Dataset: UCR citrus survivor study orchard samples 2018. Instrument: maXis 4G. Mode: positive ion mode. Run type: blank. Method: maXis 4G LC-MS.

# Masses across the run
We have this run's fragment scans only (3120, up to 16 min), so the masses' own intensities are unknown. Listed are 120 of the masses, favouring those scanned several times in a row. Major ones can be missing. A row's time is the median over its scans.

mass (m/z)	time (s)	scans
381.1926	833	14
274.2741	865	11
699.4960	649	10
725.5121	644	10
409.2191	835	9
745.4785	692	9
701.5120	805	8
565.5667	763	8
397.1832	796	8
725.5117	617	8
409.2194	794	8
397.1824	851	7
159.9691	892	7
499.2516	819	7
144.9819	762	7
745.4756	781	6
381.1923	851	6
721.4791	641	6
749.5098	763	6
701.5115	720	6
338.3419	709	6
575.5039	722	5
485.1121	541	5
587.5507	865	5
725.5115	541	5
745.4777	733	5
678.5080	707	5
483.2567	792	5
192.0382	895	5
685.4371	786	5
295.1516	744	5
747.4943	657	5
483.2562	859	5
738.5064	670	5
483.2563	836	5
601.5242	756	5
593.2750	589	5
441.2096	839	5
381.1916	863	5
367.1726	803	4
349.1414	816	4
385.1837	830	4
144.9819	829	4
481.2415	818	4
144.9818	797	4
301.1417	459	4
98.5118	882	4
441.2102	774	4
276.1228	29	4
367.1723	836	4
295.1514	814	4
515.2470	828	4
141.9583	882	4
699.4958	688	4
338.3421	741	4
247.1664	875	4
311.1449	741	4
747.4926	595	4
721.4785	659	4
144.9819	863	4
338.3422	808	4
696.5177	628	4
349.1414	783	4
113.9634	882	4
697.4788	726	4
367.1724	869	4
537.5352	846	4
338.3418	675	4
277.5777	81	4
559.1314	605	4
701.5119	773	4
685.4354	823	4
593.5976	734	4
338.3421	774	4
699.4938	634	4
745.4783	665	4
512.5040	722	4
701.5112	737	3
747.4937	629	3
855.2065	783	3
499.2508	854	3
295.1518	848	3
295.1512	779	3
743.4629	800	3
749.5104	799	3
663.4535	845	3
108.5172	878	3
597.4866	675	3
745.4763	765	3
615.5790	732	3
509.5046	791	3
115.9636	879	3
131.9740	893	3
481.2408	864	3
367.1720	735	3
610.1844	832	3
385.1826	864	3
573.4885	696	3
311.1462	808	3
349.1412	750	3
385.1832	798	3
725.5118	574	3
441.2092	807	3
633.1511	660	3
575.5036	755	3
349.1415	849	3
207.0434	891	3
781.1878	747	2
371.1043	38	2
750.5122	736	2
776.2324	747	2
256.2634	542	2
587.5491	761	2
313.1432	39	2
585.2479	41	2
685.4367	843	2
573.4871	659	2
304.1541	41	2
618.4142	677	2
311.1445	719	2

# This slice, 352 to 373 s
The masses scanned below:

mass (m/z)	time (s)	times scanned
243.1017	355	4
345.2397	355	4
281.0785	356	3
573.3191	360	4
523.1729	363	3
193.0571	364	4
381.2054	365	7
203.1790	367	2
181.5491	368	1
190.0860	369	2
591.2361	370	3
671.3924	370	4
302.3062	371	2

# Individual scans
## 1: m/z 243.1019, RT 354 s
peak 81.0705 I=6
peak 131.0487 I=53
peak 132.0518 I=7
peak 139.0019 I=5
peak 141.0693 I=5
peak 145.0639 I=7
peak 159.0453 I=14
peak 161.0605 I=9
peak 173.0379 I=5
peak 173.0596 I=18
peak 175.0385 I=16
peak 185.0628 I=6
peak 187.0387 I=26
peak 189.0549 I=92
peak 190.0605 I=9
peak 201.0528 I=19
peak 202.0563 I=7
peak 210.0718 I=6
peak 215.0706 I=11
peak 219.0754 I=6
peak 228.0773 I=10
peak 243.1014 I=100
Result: Composition C15H15O3+; not identified further. Estimated probability 1.00. Class: Coumarins and derivatives.
Peak assignments: 243.1014 C15H15O3+ precursor | 228.0773 C14H12O3+• | 215.0706 C13H11O3+ (C2H4 lost) | 189.0549 C11H9O3+ (C4H6 lost) | 187.0387 C11H7O3+ (C4H8 lost) | 175.0385 C10H7O3+ (C5H8 lost) | 173.0596 C11H9O2+ (C4H6O lost) | 161.0605 C10H9O2+ (C5H6O lost) | 145.0639 C10H9O+ (C5H6O2 lost) | 141.0693 C11H9+ | 131.0487 C9H7O+ | 81.0705 C6H9+

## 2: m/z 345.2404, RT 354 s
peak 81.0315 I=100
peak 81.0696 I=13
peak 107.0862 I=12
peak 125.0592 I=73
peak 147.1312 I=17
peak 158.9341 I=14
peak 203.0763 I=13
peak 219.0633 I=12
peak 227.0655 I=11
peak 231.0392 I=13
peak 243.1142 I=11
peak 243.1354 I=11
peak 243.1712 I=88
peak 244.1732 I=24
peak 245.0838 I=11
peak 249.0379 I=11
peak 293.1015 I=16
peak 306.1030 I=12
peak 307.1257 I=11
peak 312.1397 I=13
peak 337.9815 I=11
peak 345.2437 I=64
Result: Small ions: 107.0862 C8H11+, 81.0696 C6H9+.

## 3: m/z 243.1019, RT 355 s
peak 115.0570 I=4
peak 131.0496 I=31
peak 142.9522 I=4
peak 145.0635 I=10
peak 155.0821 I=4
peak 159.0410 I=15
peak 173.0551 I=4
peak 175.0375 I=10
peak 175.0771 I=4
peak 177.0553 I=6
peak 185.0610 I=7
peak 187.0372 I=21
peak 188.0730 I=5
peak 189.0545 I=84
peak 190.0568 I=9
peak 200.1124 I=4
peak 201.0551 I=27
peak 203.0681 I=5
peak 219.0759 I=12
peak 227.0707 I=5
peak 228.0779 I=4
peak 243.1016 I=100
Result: Composition C15H15O3+; not identified further. A better scan would help confirm this. Estimated probability 0.97.
Peak assignments: 243.1016 C15H15O3+ precursor | 227.0707 C14H11O3+ (CH4 lost) | 201.0551 C12H9O3+ (C3H6 lost) | 189.0545 C11H9O3+ (C4H6 lost) | 177.0553 C10H9O3+ (C5H6 lost) | 131.0496 C9H7O+

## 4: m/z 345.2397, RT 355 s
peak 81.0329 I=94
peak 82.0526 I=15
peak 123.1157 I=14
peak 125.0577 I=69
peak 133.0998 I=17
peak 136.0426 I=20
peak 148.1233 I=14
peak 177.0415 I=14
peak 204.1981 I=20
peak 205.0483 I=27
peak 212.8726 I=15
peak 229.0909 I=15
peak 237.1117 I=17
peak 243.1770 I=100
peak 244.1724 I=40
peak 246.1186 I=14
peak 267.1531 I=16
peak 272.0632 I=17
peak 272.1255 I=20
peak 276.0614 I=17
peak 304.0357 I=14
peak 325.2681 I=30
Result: Best ion formula, uncertain: C20H34NaO3+. A better scan would help confirm this. Some main peaks are unassigned, so the spectrum may be mixed.

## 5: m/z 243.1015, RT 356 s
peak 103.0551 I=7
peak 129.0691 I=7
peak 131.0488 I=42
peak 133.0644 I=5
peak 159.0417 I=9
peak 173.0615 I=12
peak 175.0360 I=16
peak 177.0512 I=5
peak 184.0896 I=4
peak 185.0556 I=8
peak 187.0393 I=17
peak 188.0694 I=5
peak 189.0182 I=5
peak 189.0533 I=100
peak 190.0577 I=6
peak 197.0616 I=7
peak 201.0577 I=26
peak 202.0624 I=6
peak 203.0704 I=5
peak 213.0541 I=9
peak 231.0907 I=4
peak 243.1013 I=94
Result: Composition C15H15O3+; not identified further. A better scan would help confirm this.

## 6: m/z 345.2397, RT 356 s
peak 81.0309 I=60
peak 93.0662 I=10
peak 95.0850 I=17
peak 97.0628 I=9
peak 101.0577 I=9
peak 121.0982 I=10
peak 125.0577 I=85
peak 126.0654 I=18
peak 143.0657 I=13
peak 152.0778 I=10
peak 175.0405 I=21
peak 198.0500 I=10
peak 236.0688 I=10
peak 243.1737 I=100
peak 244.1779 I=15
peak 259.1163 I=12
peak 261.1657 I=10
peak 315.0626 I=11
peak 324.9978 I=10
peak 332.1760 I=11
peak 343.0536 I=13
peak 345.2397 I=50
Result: Best ion formula, uncertain: C20H34NaO3+. Estimated probability 0.80.
Peak assignments: 345.2397 C20H34NaO3+ precursor | 243.1737 C17H23O+ | 125.0577 C5H10NaO2+ | 97.0628 C4H10NaO+ | 95.0850 C7H11+ | 81.0309 C3H6NaO+

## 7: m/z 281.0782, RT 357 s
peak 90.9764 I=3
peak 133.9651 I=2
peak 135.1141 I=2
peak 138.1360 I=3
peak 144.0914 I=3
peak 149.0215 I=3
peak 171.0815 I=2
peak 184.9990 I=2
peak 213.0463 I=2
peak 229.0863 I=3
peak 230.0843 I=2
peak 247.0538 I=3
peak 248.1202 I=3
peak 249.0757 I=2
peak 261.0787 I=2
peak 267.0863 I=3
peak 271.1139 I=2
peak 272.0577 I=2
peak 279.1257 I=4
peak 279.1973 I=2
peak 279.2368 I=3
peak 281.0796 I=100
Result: Composition C15H14NaO4+; not identified further. Another ion of the same compound would help confirm this.

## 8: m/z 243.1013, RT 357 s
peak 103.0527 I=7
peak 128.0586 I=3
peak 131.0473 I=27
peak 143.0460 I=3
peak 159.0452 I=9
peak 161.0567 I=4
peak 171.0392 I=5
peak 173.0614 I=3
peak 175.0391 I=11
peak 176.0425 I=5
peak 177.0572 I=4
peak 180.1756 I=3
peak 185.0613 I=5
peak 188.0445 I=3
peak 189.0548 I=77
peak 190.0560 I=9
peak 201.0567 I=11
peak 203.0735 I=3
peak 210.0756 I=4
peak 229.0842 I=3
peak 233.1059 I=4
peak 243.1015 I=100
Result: C15H15O3+; most likely C15H14O3 as [M+H]+. No structure assigned. Estimated probability 0.73. Class: Coumarins and derivatives. A better scan would help confirm this.
Peak assignments: 243.1015 C15H15O3+ precursor | 189.0548 C11H9O3+ (C4H6 lost) | 175.0391 C10H7O3+ (C5H8 lost)

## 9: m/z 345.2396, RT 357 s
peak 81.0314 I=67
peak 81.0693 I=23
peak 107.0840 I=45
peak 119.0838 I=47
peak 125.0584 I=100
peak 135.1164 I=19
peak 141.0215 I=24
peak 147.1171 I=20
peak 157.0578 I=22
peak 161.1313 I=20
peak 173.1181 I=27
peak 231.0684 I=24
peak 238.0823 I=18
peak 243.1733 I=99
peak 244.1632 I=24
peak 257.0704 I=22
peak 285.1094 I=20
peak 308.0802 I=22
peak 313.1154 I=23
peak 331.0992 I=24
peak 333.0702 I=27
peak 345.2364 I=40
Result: Best ion formula, uncertain: C20H34NaO3+.

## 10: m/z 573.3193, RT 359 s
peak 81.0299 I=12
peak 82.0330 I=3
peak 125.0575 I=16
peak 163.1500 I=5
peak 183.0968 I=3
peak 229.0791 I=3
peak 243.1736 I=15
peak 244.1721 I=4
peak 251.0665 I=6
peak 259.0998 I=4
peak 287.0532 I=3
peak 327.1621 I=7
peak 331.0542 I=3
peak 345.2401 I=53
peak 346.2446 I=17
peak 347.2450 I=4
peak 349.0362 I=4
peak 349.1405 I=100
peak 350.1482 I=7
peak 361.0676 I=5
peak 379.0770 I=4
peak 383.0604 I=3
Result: Best ion formula, uncertain: C34H46NaO6+. Estimated probability 0.57.
Peak assignments: 361.0676 C19H14NaO6+ | 349.1405 C20H22NaO4+ | 345.2401 C20H34NaO3+ | 251.0665 C14H12NaO3+ | 243.1736 C17H23O+ | 125.0575 C5H10NaO2+

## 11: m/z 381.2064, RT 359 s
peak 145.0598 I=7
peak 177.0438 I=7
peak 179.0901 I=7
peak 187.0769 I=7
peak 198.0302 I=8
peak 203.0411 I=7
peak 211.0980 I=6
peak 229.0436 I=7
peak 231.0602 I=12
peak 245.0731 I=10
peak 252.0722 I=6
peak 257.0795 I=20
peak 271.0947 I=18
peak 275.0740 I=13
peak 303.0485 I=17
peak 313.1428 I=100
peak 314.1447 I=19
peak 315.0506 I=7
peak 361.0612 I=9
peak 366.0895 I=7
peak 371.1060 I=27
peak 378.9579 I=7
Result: Best ion formula, uncertain: C24H29O4+. Estimated probability 0.63.
Peak assignments: 313.1428 C19H21O4+ (C5H8 lost) | 257.0795 C15H13O4+

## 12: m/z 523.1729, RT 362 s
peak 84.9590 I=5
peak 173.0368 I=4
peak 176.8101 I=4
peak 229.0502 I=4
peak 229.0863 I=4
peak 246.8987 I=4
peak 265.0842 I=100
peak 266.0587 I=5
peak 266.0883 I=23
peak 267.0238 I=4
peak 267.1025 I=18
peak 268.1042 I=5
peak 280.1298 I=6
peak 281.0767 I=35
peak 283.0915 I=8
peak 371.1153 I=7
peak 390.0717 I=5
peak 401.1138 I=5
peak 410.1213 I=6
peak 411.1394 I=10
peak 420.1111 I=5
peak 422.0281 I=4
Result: C30H28NaO7+; most likely C30H28O7 as [M+Na]+. No structure assigned. A better scan would help confirm this. Estimated probability 0.77.
Peak assignments: 401.1138 C26H18NaO3+ | 281.0767 C15H14NaO4+ | 267.1025 C17H15O3+ | 265.0842 C15H14NaO3+ | 229.0863 C14H13O3+

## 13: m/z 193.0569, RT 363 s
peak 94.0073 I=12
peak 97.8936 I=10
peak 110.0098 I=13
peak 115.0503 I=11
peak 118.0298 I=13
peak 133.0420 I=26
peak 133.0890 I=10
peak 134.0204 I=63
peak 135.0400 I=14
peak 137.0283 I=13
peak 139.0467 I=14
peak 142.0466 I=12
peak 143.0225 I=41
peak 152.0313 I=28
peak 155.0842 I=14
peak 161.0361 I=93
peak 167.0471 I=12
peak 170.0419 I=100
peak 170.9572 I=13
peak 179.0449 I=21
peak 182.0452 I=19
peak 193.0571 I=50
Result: Probably not a sample metabolite as such: calcium adduct ion, CaC6H17O2S+. Estimated probability 0.60.

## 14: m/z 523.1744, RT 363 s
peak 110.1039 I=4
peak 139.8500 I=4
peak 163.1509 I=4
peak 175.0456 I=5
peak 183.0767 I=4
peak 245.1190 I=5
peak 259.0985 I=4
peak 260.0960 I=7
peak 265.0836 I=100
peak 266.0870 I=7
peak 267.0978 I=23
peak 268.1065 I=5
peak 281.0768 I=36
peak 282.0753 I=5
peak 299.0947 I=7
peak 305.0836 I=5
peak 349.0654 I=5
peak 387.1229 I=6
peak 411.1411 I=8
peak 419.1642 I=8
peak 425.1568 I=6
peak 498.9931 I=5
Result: Best ion formula, uncertain: C30H28NaO7+. A better scan would help confirm this. Estimated probability 0.77.
Peak assignments: 419.1642 C29H23O3+ | 387.1229 C24H19O5+ | 281.0768 C15H14NaO4+ | 267.0978 C15H16NaO3+ | 265.0836 C15H14NaO3+

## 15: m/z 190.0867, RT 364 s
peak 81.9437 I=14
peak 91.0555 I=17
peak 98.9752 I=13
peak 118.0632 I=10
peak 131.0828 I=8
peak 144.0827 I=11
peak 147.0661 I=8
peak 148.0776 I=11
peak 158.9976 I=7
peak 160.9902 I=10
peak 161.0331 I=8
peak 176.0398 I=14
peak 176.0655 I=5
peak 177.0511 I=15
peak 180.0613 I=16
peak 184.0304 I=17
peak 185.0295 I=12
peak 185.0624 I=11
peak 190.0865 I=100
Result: Best ion formula, uncertain: C11H12NO2+. This spectrum alone may not be enough to confirm it.

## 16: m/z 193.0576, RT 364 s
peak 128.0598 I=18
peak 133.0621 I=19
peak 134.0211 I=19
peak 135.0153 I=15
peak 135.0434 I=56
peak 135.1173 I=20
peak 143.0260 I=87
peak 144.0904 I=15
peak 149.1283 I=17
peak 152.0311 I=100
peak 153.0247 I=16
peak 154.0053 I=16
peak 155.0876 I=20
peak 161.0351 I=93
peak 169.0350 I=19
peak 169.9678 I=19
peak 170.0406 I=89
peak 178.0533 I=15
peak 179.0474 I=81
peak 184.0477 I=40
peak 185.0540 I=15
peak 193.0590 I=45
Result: Probably not a sample metabolite as such: calcium adduct ion, CaC6H17O2S+. Estimated probability 0.60.

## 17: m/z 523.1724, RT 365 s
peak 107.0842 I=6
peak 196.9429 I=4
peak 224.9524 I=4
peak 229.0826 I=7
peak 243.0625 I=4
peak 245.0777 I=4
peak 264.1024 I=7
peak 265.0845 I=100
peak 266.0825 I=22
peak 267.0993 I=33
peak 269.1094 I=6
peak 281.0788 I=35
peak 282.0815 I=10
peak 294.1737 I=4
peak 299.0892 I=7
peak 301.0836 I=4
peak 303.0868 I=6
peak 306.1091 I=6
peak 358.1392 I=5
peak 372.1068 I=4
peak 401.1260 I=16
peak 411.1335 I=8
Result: C30H28NaO7+; most likely C30H28O7 as [M+Na]+. No structure assigned. A better scan would help confirm this. Estimated probability 0.76.
Peak assignments: 303.0868 C16H15O6+ | 299.0892 C15H16NaO5+ | 281.0788 C15H14NaO4+ | 267.0993 C15H16NaO3+ | 245.0777 C12H14NaO4+ | 229.0826 C12H14NaO3+

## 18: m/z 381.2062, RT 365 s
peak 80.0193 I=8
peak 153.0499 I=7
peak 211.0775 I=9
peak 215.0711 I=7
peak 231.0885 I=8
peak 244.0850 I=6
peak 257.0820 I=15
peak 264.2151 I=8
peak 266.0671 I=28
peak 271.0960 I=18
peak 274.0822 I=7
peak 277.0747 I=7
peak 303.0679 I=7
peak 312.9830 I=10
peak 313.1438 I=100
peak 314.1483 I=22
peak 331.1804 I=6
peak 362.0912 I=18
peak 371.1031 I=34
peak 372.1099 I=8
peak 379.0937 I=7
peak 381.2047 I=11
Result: Best ion formula, uncertain: C24H29O4+. Estimated probability 0.57.
Peak assignments: 381.2047 C24H29O4+ precursor | 313.1438 C19H21O4+ (C5H8 lost) | 271.0960 C16H15O4+ | 257.0820 C15H13O4+ | 215.0711 C13H11O3+

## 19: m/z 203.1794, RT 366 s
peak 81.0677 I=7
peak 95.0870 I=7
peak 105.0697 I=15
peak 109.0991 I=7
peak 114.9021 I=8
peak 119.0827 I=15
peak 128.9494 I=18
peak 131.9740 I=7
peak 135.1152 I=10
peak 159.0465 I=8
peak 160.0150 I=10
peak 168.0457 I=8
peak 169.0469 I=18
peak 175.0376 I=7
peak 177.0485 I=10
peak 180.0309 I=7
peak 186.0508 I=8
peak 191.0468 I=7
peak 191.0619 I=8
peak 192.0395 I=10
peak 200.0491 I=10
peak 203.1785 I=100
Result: Best ion formula, uncertain: C15H23+.

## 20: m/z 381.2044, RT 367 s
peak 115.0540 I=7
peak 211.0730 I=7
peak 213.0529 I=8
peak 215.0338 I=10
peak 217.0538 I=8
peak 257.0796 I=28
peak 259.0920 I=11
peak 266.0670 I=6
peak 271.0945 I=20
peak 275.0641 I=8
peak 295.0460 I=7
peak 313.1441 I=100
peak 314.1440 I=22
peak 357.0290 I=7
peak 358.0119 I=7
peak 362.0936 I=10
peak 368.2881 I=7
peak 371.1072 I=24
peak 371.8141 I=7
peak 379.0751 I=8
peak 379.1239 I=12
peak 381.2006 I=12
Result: Best ion formula, uncertain: C22H30NaO4+.

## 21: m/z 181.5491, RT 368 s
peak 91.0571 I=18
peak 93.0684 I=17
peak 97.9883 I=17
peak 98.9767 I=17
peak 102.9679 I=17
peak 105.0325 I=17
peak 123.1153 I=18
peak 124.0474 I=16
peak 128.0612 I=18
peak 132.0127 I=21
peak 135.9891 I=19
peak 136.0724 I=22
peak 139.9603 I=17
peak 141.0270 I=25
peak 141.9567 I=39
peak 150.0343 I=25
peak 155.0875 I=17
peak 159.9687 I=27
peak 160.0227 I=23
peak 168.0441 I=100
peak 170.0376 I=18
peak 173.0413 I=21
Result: No annotation.

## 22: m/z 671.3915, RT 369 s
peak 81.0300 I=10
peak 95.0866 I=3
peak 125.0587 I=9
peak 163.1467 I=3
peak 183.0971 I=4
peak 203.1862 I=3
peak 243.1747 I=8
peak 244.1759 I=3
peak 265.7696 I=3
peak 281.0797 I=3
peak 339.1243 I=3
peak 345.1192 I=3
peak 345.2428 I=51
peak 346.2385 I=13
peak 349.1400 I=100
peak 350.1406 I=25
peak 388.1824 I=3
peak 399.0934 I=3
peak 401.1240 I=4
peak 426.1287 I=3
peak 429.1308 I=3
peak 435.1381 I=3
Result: [M+H]+ of C38H50N6O5; a weak lead is COc1ccc(C23CCC(CN(C(=O)C4CCC(OC(=O)N5CC(O)C5)CC4)c4nccc(-c5cnn(C(C)C)c5)n4)(CC2)CC3)cc1C or something close to it. A better scan would help confirm this. Estimated probability 0.51.
Peak assignments: 401.1240 C22H17N4O4+ | 349.1400 C18H17N6O2+ | 346.2385 C21H32NO3+ | 345.2428 C22H33O3+ | 243.1747 C17H23O+ | 183.0971 C5H15N2O5+ | 125.0587 C7H9O2+

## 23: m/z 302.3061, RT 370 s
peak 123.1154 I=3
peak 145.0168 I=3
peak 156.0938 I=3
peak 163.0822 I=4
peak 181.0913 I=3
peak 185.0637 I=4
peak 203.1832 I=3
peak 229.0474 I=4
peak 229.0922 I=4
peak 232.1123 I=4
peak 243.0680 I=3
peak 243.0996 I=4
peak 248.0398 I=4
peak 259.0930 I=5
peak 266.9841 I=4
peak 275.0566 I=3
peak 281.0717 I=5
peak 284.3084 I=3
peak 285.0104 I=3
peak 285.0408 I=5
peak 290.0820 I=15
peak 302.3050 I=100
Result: Best ion formula, uncertain: C18H40NO2+.

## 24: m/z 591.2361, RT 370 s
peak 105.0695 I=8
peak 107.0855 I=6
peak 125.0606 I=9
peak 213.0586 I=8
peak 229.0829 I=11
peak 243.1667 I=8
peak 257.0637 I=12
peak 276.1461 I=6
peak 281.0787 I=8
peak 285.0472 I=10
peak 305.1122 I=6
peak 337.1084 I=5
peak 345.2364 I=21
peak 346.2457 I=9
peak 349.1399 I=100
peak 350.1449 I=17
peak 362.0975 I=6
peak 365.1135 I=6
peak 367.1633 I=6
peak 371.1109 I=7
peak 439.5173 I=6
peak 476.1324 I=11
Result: Small ions: 107.0855 C8H11+, 105.0695 C8H9+.

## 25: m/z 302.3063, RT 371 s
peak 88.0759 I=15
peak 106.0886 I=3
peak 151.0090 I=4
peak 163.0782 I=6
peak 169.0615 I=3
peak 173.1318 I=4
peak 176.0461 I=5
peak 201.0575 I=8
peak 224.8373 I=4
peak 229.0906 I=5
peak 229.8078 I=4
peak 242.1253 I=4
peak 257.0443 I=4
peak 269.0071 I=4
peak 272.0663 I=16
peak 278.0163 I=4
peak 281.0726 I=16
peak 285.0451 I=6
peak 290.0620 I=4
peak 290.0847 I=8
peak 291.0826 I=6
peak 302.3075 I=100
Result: Small ions: 88.0759 C4H10NO+.

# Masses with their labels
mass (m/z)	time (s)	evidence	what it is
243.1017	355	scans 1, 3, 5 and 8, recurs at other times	probably C15H14O3 [M+H]+ (perhaps background, or a peak's tail)
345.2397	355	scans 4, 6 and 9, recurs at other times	tentatively C20H34NaO3+ (the spectrum may be mixed) (perhaps background, or a peak's tail)
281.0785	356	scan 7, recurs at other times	probably C15H14NaO4+ (perhaps background, or a peak's tail)
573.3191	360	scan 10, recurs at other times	tentatively C34H46NaO6+ (perhaps background, or a peak's tail)
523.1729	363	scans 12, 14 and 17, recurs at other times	probably C30H28O7 [M+Na]+ (perhaps background, or a peak's tail)
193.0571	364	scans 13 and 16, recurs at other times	probably a calcium adduct ion (perhaps background, or a peak's tail)
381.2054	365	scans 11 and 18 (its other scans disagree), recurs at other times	tentatively C24H29O4+ (perhaps background, or a peak's tail)
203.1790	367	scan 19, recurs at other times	tentatively C15H23+ (perhaps background, or a peak's tail)
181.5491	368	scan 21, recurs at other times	unassigned (perhaps background, or a peak's tail)
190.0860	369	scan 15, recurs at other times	tentatively C11H12NO2+ (perhaps background, or a peak's tail)
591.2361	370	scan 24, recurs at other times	unassigned (perhaps background, or a peak's tail)
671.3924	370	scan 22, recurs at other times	tentatively COc1ccc(C23CCC(CN(C(=O)C4CCC(OC(=O)N5CC(O)C5)CC4)c4nccc(-c5cnn(C(C)C)c5)n4)(CC2)CC3)cc1C or an isomer, C38H50N6O5 [M+H]+ (perhaps background, or a peak's tail)
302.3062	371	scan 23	tentatively C18H40NO2+